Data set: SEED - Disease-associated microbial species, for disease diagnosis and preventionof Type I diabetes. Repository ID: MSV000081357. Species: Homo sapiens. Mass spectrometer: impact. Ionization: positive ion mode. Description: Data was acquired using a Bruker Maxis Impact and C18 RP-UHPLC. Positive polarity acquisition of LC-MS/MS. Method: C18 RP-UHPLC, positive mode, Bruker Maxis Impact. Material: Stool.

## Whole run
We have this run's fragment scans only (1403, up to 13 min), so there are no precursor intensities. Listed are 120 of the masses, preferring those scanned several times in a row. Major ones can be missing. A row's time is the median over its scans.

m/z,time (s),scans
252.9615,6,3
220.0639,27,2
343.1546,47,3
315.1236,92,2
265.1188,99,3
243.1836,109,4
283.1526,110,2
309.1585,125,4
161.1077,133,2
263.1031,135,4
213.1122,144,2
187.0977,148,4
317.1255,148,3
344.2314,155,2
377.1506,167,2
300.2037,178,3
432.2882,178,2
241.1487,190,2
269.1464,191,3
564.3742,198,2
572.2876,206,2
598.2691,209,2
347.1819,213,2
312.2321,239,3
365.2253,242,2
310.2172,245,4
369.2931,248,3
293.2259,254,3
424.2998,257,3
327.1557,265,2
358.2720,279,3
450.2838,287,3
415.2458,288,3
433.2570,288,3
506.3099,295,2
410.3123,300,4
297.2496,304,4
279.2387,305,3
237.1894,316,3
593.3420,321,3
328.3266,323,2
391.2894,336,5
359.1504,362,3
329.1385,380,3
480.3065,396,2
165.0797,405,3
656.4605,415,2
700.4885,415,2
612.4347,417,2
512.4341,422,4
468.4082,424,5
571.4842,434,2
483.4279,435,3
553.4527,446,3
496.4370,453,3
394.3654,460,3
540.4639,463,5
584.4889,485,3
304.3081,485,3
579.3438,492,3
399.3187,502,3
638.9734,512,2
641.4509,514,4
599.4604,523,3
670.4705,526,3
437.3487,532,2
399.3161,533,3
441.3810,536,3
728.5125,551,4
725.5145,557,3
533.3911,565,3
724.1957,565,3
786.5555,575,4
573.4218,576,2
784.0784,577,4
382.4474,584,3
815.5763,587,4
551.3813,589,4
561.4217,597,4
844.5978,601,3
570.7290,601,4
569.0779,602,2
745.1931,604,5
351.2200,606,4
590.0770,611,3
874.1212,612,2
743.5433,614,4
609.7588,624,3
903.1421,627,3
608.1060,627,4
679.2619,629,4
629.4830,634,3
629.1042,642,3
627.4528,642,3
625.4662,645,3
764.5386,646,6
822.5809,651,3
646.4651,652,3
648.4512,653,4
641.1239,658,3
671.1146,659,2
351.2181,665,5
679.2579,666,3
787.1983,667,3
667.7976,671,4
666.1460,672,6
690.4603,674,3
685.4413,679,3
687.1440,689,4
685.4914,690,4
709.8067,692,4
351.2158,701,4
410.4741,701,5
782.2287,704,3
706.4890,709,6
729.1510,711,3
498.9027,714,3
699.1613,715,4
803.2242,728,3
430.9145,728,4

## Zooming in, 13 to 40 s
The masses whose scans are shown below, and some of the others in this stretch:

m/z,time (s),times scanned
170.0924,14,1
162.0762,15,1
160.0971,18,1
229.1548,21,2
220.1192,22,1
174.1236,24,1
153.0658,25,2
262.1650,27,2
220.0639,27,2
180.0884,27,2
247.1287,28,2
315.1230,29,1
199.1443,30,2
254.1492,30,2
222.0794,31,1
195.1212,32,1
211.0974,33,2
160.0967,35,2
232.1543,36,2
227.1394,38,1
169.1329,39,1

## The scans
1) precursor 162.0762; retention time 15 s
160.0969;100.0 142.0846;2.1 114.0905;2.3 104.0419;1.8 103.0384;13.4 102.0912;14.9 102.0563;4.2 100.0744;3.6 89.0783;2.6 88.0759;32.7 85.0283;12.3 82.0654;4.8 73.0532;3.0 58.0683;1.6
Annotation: Ion C6H12NO4+, likely [M+H]+ of C6H11NO4; structure open.

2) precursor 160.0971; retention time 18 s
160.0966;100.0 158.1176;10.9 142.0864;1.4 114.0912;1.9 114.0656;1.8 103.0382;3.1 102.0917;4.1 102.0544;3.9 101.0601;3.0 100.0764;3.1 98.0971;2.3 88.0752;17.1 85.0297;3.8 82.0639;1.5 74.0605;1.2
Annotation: Ion C7H14NO3+, likely [M+H]+ of C7H13NO3; structure open.
Annotated peaks:
  74.0605 C3H8NO+ (loss of C4H6O2)
  82.0639 C5H8N+ (loss of C2H6O3)
  85.0297 C4H5O2+ (loss of C3H9NO)
  88.0752 C4H10NO+ (loss of C3H4O2)
  98.0971 C6H12N+ (loss of CH2O3)
  100.0764 C5H10NO+ (loss of C2H4O2)
  101.0601 C5H9O2+ (loss of C2H5NO)
  102.0544 C4H8NO2+ (loss of C3H6O)
  102.0917 C5H12NO+ (loss of C2H2O2)
  103.0382 C4H7O3+ (loss of C3H7N)
  114.0912 C6H12NO+ (loss of CH2O2)
  142.0864 C7H12NO2+ (loss of H2O)
  160.0966 C7H14NO3+ precursor

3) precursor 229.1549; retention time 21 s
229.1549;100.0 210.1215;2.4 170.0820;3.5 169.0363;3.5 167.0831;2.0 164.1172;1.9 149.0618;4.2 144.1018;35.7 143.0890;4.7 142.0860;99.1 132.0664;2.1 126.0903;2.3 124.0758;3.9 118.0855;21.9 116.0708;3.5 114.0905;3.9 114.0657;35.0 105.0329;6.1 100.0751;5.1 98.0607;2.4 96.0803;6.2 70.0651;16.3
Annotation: [M]+ of C11H21N2O3; best candidate, uncertain: Tmap, CC(C(=O)N1CCCC1C(=O)[O-])[N+](C)(C)C. A better scan would help confirm this.
Annotated peaks:
  70.0651 C4H8N+
  96.0803 C6H10N+
  100.0751 C5H10NO+
  105.0329 C7H5O+
  118.0855 C5H12NO2+
  142.0860 C7H12NO2+ (loss of C4H9NO)
  144.1018 C7H14NO2+ (loss of C4H7NO)
  229.1549 C11H21N2O3+ precursor
Structure candidates, most likely first:
  Tmap, CC(C(=O)N1CCCC1C(=O)[O-])[N+](C)(C)C as [M]+, p=59%
  C[N+](C)(C)CCC(=O)N1CCCC1C(=O)O as [M]+ (in silico), p=3%
  other, p=38%

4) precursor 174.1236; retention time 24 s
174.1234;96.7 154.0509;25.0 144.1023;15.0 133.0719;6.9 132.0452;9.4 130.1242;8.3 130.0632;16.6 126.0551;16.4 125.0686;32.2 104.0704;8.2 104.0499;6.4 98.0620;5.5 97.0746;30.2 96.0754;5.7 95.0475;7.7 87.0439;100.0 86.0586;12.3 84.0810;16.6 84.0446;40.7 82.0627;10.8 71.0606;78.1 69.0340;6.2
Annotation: Ion C7H16N3O2+, likely [M+H]+ of C7H15N3O2; structure open. Class: Carboxylic acids and derivatives.
Annotated peaks:
  69.0340 C4H5O+
  71.0606 C3H7N2+
  84.0446 C4H6NO+ (loss of C3H10N2O)
  84.0810 C5H10N+ (loss of C2H6N2O2)
  86.0586 C4H8NO+ (loss of C3H8N2O)
  87.0439 C4H7O2+ (loss of C3H9N3)
  97.0746 C5H9N2+ (loss of C2H7NO2)
  98.0620 C5H8NO+ (loss of C2H8N2O)
  104.0704 C4H10NO2+ (loss of C3H6N2)
  174.1234 C7H16N3O2+ precursor

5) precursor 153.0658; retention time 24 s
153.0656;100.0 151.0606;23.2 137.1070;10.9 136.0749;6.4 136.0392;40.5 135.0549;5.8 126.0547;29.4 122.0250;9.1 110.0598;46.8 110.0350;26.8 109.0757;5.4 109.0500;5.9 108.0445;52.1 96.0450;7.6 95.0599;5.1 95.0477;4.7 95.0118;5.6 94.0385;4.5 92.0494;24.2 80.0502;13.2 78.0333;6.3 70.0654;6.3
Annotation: Best structure, with high confidence: N1-Methyl-2-pyridone-5-carboxamide, Cn1cc(C(N)=O)ccc1=O (C7H8N2O2, [M+H]+). Class: Pyridines and derivatives.
Annotated peaks:
  70.0654 C4H8N+ (loss of C3HNO2)
  78.0333 C5H4N+ (loss of C2H5NO2)
  80.0502 C5H6N+ (loss of C2H3NO2)
  92.0494 C6H6N+ (loss of CH3NO2)
  95.0118 C5H3O2+ (loss of C2H6N2)
  95.0477 C6H7O+ (loss of CH2N2O)
  95.0599 C5H7N2+ (loss of C2H2O2)
  96.0450 C5H6NO+ (loss of C2H3NO)
  108.0445 C6H6NO+ (loss of CH3NO)
  109.0757 C6H9N2+ (loss of CO2)
  110.0598 C6H8NO+ (loss of HNCO)
  122.0250 C6H4NO2+ (loss of CH5N)
  126.0547 C6H8NO2+ (loss of HCN)
  135.0549 C7H7N2O+ (loss of H2O)
  136.0392 C7H6NO2+ (loss of NH3)
  153.0656 C7H9N2O2+ precursor
Structure candidates for C7H8N2O2 [M+H]+, most likely first:
  N1-Methyl-2-pyridone-5-carboxamide, Cn1cc(C(N)=O)ccc1=O, p=95%
  other, p=5%

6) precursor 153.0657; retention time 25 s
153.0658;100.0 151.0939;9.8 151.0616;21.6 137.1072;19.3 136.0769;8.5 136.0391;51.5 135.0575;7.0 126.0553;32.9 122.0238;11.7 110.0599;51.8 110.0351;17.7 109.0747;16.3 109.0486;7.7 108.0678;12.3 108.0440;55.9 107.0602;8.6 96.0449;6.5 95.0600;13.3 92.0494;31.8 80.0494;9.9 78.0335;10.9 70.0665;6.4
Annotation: Best structure, with high confidence: N1-Methyl-2-pyridone-5-carboxamide, Cn1cc(C(N)=O)ccc1=O (C7H8N2O2, [M+H]+). Class: Pyridines and derivatives.
Annotated peaks:
  70.0665 C4H8N+ (loss of C3HNO2)
  78.0335 C5H4N+ (loss of C2H5NO2)
  80.0494 C5H6N+ (loss of C2H3NO2)
  92.0494 C6H6N+ (loss of CH3NO2)
  95.0600 C5H7N2+ (loss of C2H2O2)
  96.0449 C5H6NO+ (loss of C2H3NO)
  107.0602 C6H7N2+ (loss of CH2O2)
  108.0440 C6H6NO+ (loss of CH3NO)
  109.0747 C6H9N2+ (loss of CO2)
  110.0599 C6H8NO+ (loss of HNCO)
  122.0238 C6H4NO2+ (loss of CH5N)
  126.0553 C6H8NO2+ (loss of HCN)
  136.0391 C7H6NO2+ (loss of NH3)
  153.0658 C7H9N2O2+ precursor
Structure candidates for C7H8N2O2 [M+H]+, most likely first:
  N1-Methyl-2-pyridone-5-carboxamide, Cn1cc(C(N)=O)ccc1=O, p=93%
  other, p=7%

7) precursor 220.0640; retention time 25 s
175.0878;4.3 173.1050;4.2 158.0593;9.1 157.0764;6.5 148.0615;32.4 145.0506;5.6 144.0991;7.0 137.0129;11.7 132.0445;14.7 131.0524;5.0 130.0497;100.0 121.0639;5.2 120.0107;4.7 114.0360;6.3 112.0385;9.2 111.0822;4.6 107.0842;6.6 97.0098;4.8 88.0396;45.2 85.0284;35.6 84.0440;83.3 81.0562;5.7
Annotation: Ion C8H14NO4S+, likely [M+H]+ of C8H13NO4S; structure open. Class: Carboxylic acids and derivatives.
Annotated peaks:
  84.0440 C4H6NO+
  85.0284 C4H5O2+
  88.0396 C3H6NO2+
  97.0098 C5H5S+
  107.0842 C8H11+
  111.0822 C7H11O+
  112.0385 C5H6NO2+
  114.0360 C5H8NS+
  120.0107 C3H6NO2S+
  121.0639 C8H9O+
  130.0497 C5H8NO3+ (loss of C3H6OS)
  132.0445 C8H6NO+
  145.0506 C6H9O4+ (loss of C2H5NS)
  148.0615 C5H10NO4+ (loss of C3H4S)

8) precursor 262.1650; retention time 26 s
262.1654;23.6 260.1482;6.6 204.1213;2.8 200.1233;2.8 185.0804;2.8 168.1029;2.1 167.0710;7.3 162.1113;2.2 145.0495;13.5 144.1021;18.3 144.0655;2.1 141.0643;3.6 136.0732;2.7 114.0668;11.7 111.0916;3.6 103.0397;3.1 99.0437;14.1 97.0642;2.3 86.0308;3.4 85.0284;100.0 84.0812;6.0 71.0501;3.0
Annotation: Fragments are those of a acylcarnitine. Mass fits CAR 5:0;O, C12H23NO5, as [M+H]+.
Annotated peaks:
  84.0812 C5H10N+
  85.0284 C4H5O2+
  99.0437 C5H7O2+
  144.1021 C7H14NO2+
  145.0495 C6H9O4+
  167.0710 C9H11O3+
  262.1654 C12H24NO5+ precursor

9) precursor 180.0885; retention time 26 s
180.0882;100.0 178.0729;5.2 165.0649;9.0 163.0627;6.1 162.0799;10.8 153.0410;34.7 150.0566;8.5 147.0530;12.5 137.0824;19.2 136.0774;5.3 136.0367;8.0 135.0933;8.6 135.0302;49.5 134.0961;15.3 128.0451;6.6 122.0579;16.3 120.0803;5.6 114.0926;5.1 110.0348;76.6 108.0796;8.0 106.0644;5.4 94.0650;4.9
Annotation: Ion C7H10N5O+, likely [M+H]+ of C7H9N5O; structure open. Class: Imidazopyrimidines.
Annotated peaks:
  110.0348 C4H4N3O+ (loss of C3H6N2)
  135.0302 C5H3N4O+ (loss of C2H7N)
  137.0824 C6H9N4+ (loss of HNCO)
  163.0627 C7H7N4O+ (loss of NH3)
  180.0882 C7H10N5O+ precursor
Structure candidates for C7H9N5O [M+H]+, most likely first:
  CN(C)c1nc2nc[nH]c2c(=O)[nH]1, p=52%
  other, p=48%

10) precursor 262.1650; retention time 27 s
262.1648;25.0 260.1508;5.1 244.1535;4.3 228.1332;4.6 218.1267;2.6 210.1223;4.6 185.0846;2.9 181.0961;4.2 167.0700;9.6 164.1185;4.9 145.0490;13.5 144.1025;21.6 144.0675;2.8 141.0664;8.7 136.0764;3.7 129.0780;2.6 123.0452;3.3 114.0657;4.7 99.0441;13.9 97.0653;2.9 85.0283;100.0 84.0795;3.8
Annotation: CAR 5:0;O, C12H23NO5, [M+H]+; acylcarnitine by its class-specific fragments.
Annotated peaks:
  85.0283 C4H5O2+
  99.0441 C5H7O2+
  144.1025 C7H14NO2+
  145.0490 C6H9O4+
  167.0700 C9H11O3+
  244.1535 C12H22NO4+ (loss of H2O)
  262.1648 C12H24NO5+ precursor

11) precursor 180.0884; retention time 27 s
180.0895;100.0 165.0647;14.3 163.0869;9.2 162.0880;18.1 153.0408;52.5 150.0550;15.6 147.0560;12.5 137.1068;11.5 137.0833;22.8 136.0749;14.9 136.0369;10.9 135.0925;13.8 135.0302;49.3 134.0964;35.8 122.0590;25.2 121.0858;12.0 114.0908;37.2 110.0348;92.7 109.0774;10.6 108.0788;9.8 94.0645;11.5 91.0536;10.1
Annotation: Ion C7H10N5O+, likely [M+H]+ of C7H9N5O; structure open. Class: Imidazopyrimidines. A better scan would help confirm this.
Annotated peaks:
  109.0774 C6H9N2+ (loss of CHN3O)
  110.0348 C4H4N3O+ (loss of C3H6N2)
  135.0302 C5H3N4O+ (loss of C2H7N)
  137.0833 C6H9N4+ (loss of HNCO)
  180.0895 C7H10N5O+ precursor
Structure candidates for C7H9N5O [M+H]+, most likely first:
  CN(C)c1nc2nc[nH]c2c(=O)[nH]1, p=46%
  other, p=54%

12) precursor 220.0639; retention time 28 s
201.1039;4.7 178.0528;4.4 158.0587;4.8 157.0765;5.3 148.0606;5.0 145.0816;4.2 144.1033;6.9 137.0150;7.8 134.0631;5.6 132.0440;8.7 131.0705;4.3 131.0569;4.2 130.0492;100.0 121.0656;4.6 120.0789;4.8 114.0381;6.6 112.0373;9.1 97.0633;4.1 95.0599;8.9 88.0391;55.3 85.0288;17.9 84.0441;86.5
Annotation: Ion C8H14NO4S+, likely [M+H]+ of C8H13NO4S; structure open. Class: Carboxylic acids and derivatives.
Annotated peaks:
  84.0441 C4H6NO+
  85.0288 C4H5O2+
  88.0391 C3H6NO2+
  97.0633 C6H9O+
  114.0381 C5H8NS+
  121.0656 C8H9O+
  130.0492 C5H8NO3+ (loss of C3H6OS)
  131.0705 C6H11O3+ (loss of C2H3NOS)
  132.0440 C8H6NO+
  134.0631 C5H12NOS+ (loss of C3H2O3)
  144.1033 C7H14NO2+ (loss of CO2S)
  148.0606 C5H10NO4+ (loss of C3H4S)
  178.0528 C6H12NO3S+ (loss of C2H2O)

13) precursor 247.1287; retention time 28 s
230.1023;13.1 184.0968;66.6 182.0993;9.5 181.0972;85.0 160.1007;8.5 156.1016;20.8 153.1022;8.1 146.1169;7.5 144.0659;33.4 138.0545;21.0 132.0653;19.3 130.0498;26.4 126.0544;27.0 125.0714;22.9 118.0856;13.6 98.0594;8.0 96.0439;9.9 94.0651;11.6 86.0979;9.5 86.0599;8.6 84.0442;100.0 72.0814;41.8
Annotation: Ion C10H19N2O5+, likely [M+H]+ of C10H18N2O5; structure open. Class: Carboxylic acids and derivatives.
Annotated peaks:
  72.0814 C4H10N+
  84.0442 C4H6NO+
  86.0599 C4H8NO+
  86.0979 C5H12N+
  94.0651 C6H8N+
  96.0439 C5H6NO+
  98.0594 C5H8NO+
  118.0856 C5H12NO2+
  125.0714 C6H9N2O+
  126.0544 C6H8NO2+
  130.0498 C5H8NO3+
  132.0653 C5H10NO3+
  138.0545 C7H8NO2+
  144.0659 C6H10NO3+
  146.1169 C7H16NO2+
  153.1022 C8H13N2O+ (loss of C2H6O4)
  156.1016 C8H14NO2+ (loss of C2H5NO3)
  181.0972 C9H13N2O2+
  184.0968 C9H14NO3+ (loss of CH5NO2)
  230.1023 C10H16NO5+ (loss of NH3)
Structure candidates for C10H18N2O5 [M+H]+, most likely first:
  gamma-glutamylvaline, CC(C)C(NC(=O)CCC(N)C(=O)O)C(=O)O, p=23%
  2-amino-5-[[(1S)-1-carboxybutyl]amino]-5-oxopentanoic acid, CCCC(NC(=O)CCC(N)C(=O)O)C(=O)O, p=4%
  other, p=73%

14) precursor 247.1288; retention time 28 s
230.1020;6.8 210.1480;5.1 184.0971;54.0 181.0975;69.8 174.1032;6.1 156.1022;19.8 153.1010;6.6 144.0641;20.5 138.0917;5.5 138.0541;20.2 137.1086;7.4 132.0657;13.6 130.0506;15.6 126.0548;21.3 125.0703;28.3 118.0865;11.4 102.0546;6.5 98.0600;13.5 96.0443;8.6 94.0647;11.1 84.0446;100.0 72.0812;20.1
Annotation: Ion C10H19N2O5+, likely [M+H]+ of C10H18N2O5; structure open. Class: Carboxylic acids and derivatives.
Annotated peaks:
  72.0812 C4H10N+
  84.0446 C4H6NO+
  94.0647 C6H8N+
  96.0443 C5H6NO+
  98.0600 C5H8NO+
  102.0546 C4H8NO2+
  118.0865 C5H12NO2+
  125.0703 C6H9N2O+
  126.0548 C6H8NO2+
  130.0506 C5H8NO3+
  132.0657 C5H10NO3+
  137.1086 C8H13N2+
  138.0541 C7H8NO2+
  138.0917 C8H12NO+
  144.0641 C6H10NO3+
  153.1010 C8H13N2O+ (loss of C2H6O4)
  156.1022 C8H14NO2+ (loss of C2H5NO3)
  181.0975 C9H13N2O2+
  184.0971 C9H14NO3+ (loss of CH5NO2)
  230.1020 C10H16NO5+ (loss of NH3)
Structure candidates for C10H18N2O5 [M+H]+, most likely first:
  gamma-glutamylvaline, CC(C)C(NC(=O)CCC(N)C(=O)O)C(=O)O, p=23%
  2-amino-5-[[(1S)-1-carboxybutyl]amino]-5-oxopentanoic acid, CCCC(NC(=O)CCC(N)C(=O)O)C(=O)O, p=4%
  other, p=73%

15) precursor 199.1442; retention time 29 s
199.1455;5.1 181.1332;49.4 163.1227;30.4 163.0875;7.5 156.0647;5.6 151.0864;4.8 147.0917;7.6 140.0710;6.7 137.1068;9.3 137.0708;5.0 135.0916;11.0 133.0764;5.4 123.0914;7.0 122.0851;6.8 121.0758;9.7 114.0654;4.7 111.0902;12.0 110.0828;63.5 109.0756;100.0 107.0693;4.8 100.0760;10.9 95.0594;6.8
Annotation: The ion is C10H19N2O2+. Class: Azoles.
Annotated peaks:
  95.0594 C5H7N2+
  100.0760 C5H10NO+ (loss of C5H9NO)
  109.0756 C6H9N2+ (loss of C4H10O2)
  111.0902 C6H11N2+ (loss of C4H8O2)
  121.0758 C7H9N2+
  123.0914 C7H11N2+ (loss of C3H8O2)
  133.0764 C8H9N2+
  135.0916 C8H11N2+
  137.0708 C7H9N2O+
  137.1068 C8H13N2+ (loss of C2H6O2)
  140.0710 C7H10NO2+ (loss of C3H9N)
  147.0917 C9H11N2+
  151.0864 C8H11N2O+
  163.1227 C10H15N2+ (loss of 2 H2O)
  181.1332 C10H17N2O+ (loss of H2O)
  199.1455 C10H19N2O2+ precursor

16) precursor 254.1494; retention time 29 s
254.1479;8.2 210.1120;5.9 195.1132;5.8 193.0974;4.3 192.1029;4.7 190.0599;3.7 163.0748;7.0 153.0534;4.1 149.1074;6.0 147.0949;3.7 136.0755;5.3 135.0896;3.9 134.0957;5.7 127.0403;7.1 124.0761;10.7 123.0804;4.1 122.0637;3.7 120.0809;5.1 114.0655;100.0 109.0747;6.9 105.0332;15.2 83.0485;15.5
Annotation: Ion C12H20N3O3+, likely [M+H]+ of C12H19N3O3; structure open. A better scan would help confirm this.
Annotated peaks:
  83.0485 C5H7O+
  105.0332 C7H5O+
  109.0747 C6H9N2+
  114.0655 C4H8N3O+
  120.0809 C8H10N+
  123.0804 C8H11O+
  124.0761 C7H10NO+
  127.0403 C6H7O3+
  134.0957 C9H12N+
  136.0755 C8H10NO+
  149.1074 C9H13N2+
  163.0748 C10H11O2+ (loss of C2H9N3O)
  192.1029 C11H14NO2+ (loss of CH6N2O)
  193.0974 C10H13N2O2+ (loss of C2H7NO)
  195.1132 C10H15N2O2+ (loss of C2H5NO)
  210.1120 C11H16NO3+ (loss of CH4N2)
  254.1479 C12H20N3O3+ precursor
Structure candidates for C12H19N3O3 [M+H]+, most likely first:
  CCCCC(=O)NC(Cc1cncn1C)C(=O)O (in silico), p=12%
  CC(C)CC(=O)NC(Cc1cncn1C)C(=O)O (in silico), p=5%
  other, p=83%

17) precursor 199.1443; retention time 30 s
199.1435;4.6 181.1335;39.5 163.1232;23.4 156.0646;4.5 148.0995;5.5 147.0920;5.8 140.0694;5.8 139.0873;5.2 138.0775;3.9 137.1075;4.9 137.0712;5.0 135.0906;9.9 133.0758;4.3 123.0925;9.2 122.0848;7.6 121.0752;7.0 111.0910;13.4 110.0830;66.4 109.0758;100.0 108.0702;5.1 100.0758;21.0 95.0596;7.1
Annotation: The ion is C10H19N2O2+. Class: Azoles.
Annotated peaks:
  95.0596 C5H7N2+
  100.0758 C5H10NO+ (loss of C5H9NO)
  109.0758 C6H9N2+ (loss of C4H10O2)
  111.0910 C6H11N2+ (loss of C4H8O2)
  121.0752 C7H9N2+
  123.0925 C7H11N2+ (loss of C3H8O2)
  133.0758 C8H9N2+
  135.0906 C8H11N2+
  137.0712 C7H9N2O+
  137.1075 C8H13N2+ (loss of C2H6O2)
  139.0873 C7H11N2O+ (loss of C3H8O)
  140.0694 C7H10NO2+ (loss of C3H9N)
  147.0920 C9H11N2+
  163.1232 C10H15N2+ (loss of 2 H2O)
  181.1335 C10H17N2O+ (loss of H2O)
  199.1435 C10H19N2O2+ precursor

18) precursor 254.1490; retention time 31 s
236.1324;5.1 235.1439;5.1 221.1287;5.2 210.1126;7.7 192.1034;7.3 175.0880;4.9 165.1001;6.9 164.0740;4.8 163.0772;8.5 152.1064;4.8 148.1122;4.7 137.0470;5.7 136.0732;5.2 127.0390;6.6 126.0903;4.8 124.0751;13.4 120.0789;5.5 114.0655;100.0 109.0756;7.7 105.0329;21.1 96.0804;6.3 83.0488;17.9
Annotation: Ion formula probably C12H20N3O3+. A better scan would help confirm this.
Annotated peaks:
  83.0488 C5H7O+
  96.0804 C6H10N+
  105.0329 C7H5O+
  109.0756 C6H9N2+
  114.0655 C4H8N3O+
  124.0751 C7H10NO+
  126.0903 C7H12NO+
  127.0390 C6H7O3+
  136.0732 C3H10N3O3+
  148.1122 C10H14N+
  152.1064 C9H14NO+
  163.0772 C10H11O2+ (loss of C2H9N3O)
  175.0880 C10H11N2O+
  192.1034 C11H14NO2+ (loss of CH6N2O)
  210.1126 C11H16NO3+ (loss of CH4N2)
Structure candidates for C12H19N3O3 [M+H]+, most likely first:
  CCCCC(=O)NC(Cc1cncn1C)C(=O)O (in silico), p=11%
  CC(C)CC(=O)NC(Cc1cncn1C)C(=O)O (in silico), p=4%
  other, p=85%

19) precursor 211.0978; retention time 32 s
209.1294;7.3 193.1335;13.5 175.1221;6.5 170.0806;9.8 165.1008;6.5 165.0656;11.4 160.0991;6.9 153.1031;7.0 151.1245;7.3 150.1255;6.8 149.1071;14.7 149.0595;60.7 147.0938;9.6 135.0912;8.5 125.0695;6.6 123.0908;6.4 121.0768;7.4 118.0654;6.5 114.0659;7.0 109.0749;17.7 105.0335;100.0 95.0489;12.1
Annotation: Ion formula probably C11H15O4+.
Annotated peaks:
  95.0489 C6H7O+
  105.0335 C7H5O+
  149.0595 C9H9O2+ (loss of C2H6O2)
Structure candidates for C11H14O4 [M+H]+, most likely first:
  2-(2-Hydroxyethoxy)ethyl benzoate, O=C(OCCOCCO)c1ccccc1, p=38%
  other, p=62%

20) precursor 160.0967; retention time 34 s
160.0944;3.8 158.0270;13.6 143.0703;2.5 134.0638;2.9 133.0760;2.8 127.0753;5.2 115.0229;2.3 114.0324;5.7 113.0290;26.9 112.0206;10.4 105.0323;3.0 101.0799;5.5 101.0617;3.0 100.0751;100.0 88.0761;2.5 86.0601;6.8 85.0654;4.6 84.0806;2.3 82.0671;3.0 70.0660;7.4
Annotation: Ion C7H14NO3+, likely [M+H]+ of C7H13NO3; structure open.
Annotated peaks:
  70.0660 C4H8N+ (loss of C3H6O3)
  85.0654 C5H9O+ (loss of C2H5NO2)
  86.0601 C4H8NO+ (loss of C3H6O2)
  100.0751 C5H10NO+ (loss of C2H4O2)
Structure candidates for C7H13NO3 [M+H]+, most likely first:
  C2:0 N-Acyl 5-aminovaleric acid, CC(=O)NCCCCC(=O)O, p=37%
  3-morpholin-4-ylpropanoic acid, O=C(O)CCN1CCOCC1, p=4%
  other, p=59%

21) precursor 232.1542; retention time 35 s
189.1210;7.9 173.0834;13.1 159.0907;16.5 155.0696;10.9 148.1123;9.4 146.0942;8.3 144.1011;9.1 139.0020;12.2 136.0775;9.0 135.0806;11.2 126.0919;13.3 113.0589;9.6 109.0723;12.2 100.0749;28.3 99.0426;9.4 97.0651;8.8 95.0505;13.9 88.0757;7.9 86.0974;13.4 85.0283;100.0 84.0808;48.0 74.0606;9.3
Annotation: [M+H]+ of CAR 4:0, C11H21NO4 (rule-based lipid annotation).
Annotated peaks:
  74.0606 C3H8NO+
  84.0808 C5H10N+
  85.0283 C4H5O2+
  86.0974 C5H12N+
  88.0757 C4H10NO+
  95.0505 C6H7O+
  97.0651 C6H9O+
  99.0426 C5H7O2+
  100.0749 C5H10NO+
  113.0589 C6H9O2+
  126.0919 C7H12NO+
  135.0806 C9H11O+
  136.0775 C8H10NO+
  144.1011 C7H14NO2+ (loss of C4H8O2)
  148.1123 C10H14N+
  155.0696 C8H11O3+

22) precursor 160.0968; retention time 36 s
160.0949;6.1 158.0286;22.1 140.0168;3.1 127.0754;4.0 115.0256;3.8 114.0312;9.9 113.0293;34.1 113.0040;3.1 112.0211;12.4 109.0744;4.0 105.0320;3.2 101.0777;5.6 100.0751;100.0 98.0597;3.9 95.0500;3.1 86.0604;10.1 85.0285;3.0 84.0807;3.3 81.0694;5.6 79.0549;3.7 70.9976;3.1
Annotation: Ion C7H14NO3+, likely [M+H]+ of C7H13NO3; structure open.
Annotated peaks:
  81.0694 C6H9+ (loss of CH5NO3)
  86.0604 C4H8NO+ (loss of C3H6O2)
  100.0751 C5H10NO+ (loss of C2H4O2)
Structure candidates for C7H13NO3 [M+H]+, most likely first:
  C2:0 N-Acyl 5-aminovaleric acid, CC(=O)NCCCCC(=O)O, p=37%
  3-morpholin-4-ylpropanoic acid, O=C(O)CCN1CCOCC1, p=4%
  other, p=59%

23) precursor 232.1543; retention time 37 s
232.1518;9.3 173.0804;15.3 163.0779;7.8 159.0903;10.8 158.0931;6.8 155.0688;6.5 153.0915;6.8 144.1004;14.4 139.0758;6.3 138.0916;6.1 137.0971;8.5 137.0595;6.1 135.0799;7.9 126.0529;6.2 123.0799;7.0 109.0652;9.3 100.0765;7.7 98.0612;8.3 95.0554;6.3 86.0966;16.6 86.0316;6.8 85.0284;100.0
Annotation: Fragments are those of a acylcarnitine. Mass fits CAR 4:0, C11H21NO4, as [M+H]+. The spectrum gives chain length, not branching or attachment site.
Annotated peaks:
  85.0284 C4H5O2+
  86.0966 C5H12N+
  98.0612 C5H8NO+
  100.0765 C5H10NO+
  109.0652 C7H9O+
  123.0799 C8H11O+
  135.0799 C9H11O+
  137.0595 C8H9O2+
  137.0971 C9H13O+
  138.0916 C8H12NO+
  139.0758 C8H11O2+
  144.1004 C7H14NO2+ (loss of C4H8O2)
  153.0915 C9H13O2+
  155.0688 C8H11O3+
  173.0804 C8H13O4+ (loss of C3H9N)

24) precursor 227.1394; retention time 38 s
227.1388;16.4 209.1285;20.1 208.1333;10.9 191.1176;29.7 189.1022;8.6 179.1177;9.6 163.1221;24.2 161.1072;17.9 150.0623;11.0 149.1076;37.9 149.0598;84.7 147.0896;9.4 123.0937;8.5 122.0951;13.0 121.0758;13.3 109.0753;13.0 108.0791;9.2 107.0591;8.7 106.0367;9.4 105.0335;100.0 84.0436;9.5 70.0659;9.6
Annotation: Ion formula probably C11H19N2O3+.
Annotated peaks:
  70.0659 C4H8N+
  84.0436 C4H6NO+
  105.0335 C7H5O+
  107.0591 C6H7N2+
  108.0791 C7H10N+
  109.0753 C6H9N2+
  121.0758 C7H9N2+
  122.0951 C8H12N+
  123.0937 C7H11N2+
  149.0598 C9H9O2+
  149.1076 C9H13N2+ (loss of C2H6O3)
  161.1072 C10H13N2+
  163.1221 C10H15N2+ (loss of CH2O2 + H2O)
  179.1177 C10H15N2O+ (loss of CH4O2)
  191.1176 C11H15N2O+ (loss of 2 H2O)
  209.1285 C11H17N2O2+ (loss of H2O)
  227.1388 C11H19N2O3+ precursor

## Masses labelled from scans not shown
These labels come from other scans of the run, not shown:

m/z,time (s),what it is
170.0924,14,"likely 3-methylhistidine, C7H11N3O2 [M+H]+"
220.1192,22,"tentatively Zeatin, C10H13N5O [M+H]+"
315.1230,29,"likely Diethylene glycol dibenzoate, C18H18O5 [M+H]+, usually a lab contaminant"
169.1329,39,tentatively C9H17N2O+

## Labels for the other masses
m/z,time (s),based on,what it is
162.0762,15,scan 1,probably C6H11NO4 [M+H]+
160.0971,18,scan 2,probably C7H13NO3 [M+H]+
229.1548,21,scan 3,"tentatively Tmap, C11H21N2O3 [M]+"
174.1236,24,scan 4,probably C7H15N3O2 [M+H]+
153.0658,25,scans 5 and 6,"N1-Methyl-2-pyridone-5-carboxamide, C7H8N2O2 [M+H]+"
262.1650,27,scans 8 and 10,"CAR 5:0;O, C12H23NO5 [M+H]+"
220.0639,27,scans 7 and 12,probably C8H13NO4S [M+H]+
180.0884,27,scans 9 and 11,probably C7H9N5O [M+H]+
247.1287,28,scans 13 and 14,probably C10H18N2O5 [M+H]+
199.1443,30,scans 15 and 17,C10H19N2O2+
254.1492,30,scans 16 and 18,probably C12H19N3O3 [M+H]+
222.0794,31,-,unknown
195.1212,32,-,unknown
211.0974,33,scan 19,tentatively C11H15O4+
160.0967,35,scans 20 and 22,probably C7H13NO3 [M+H]+
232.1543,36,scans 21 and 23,"CAR 4:0, C11H21NO4 [M+H]+"
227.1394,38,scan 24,tentatively C11H19N2O3+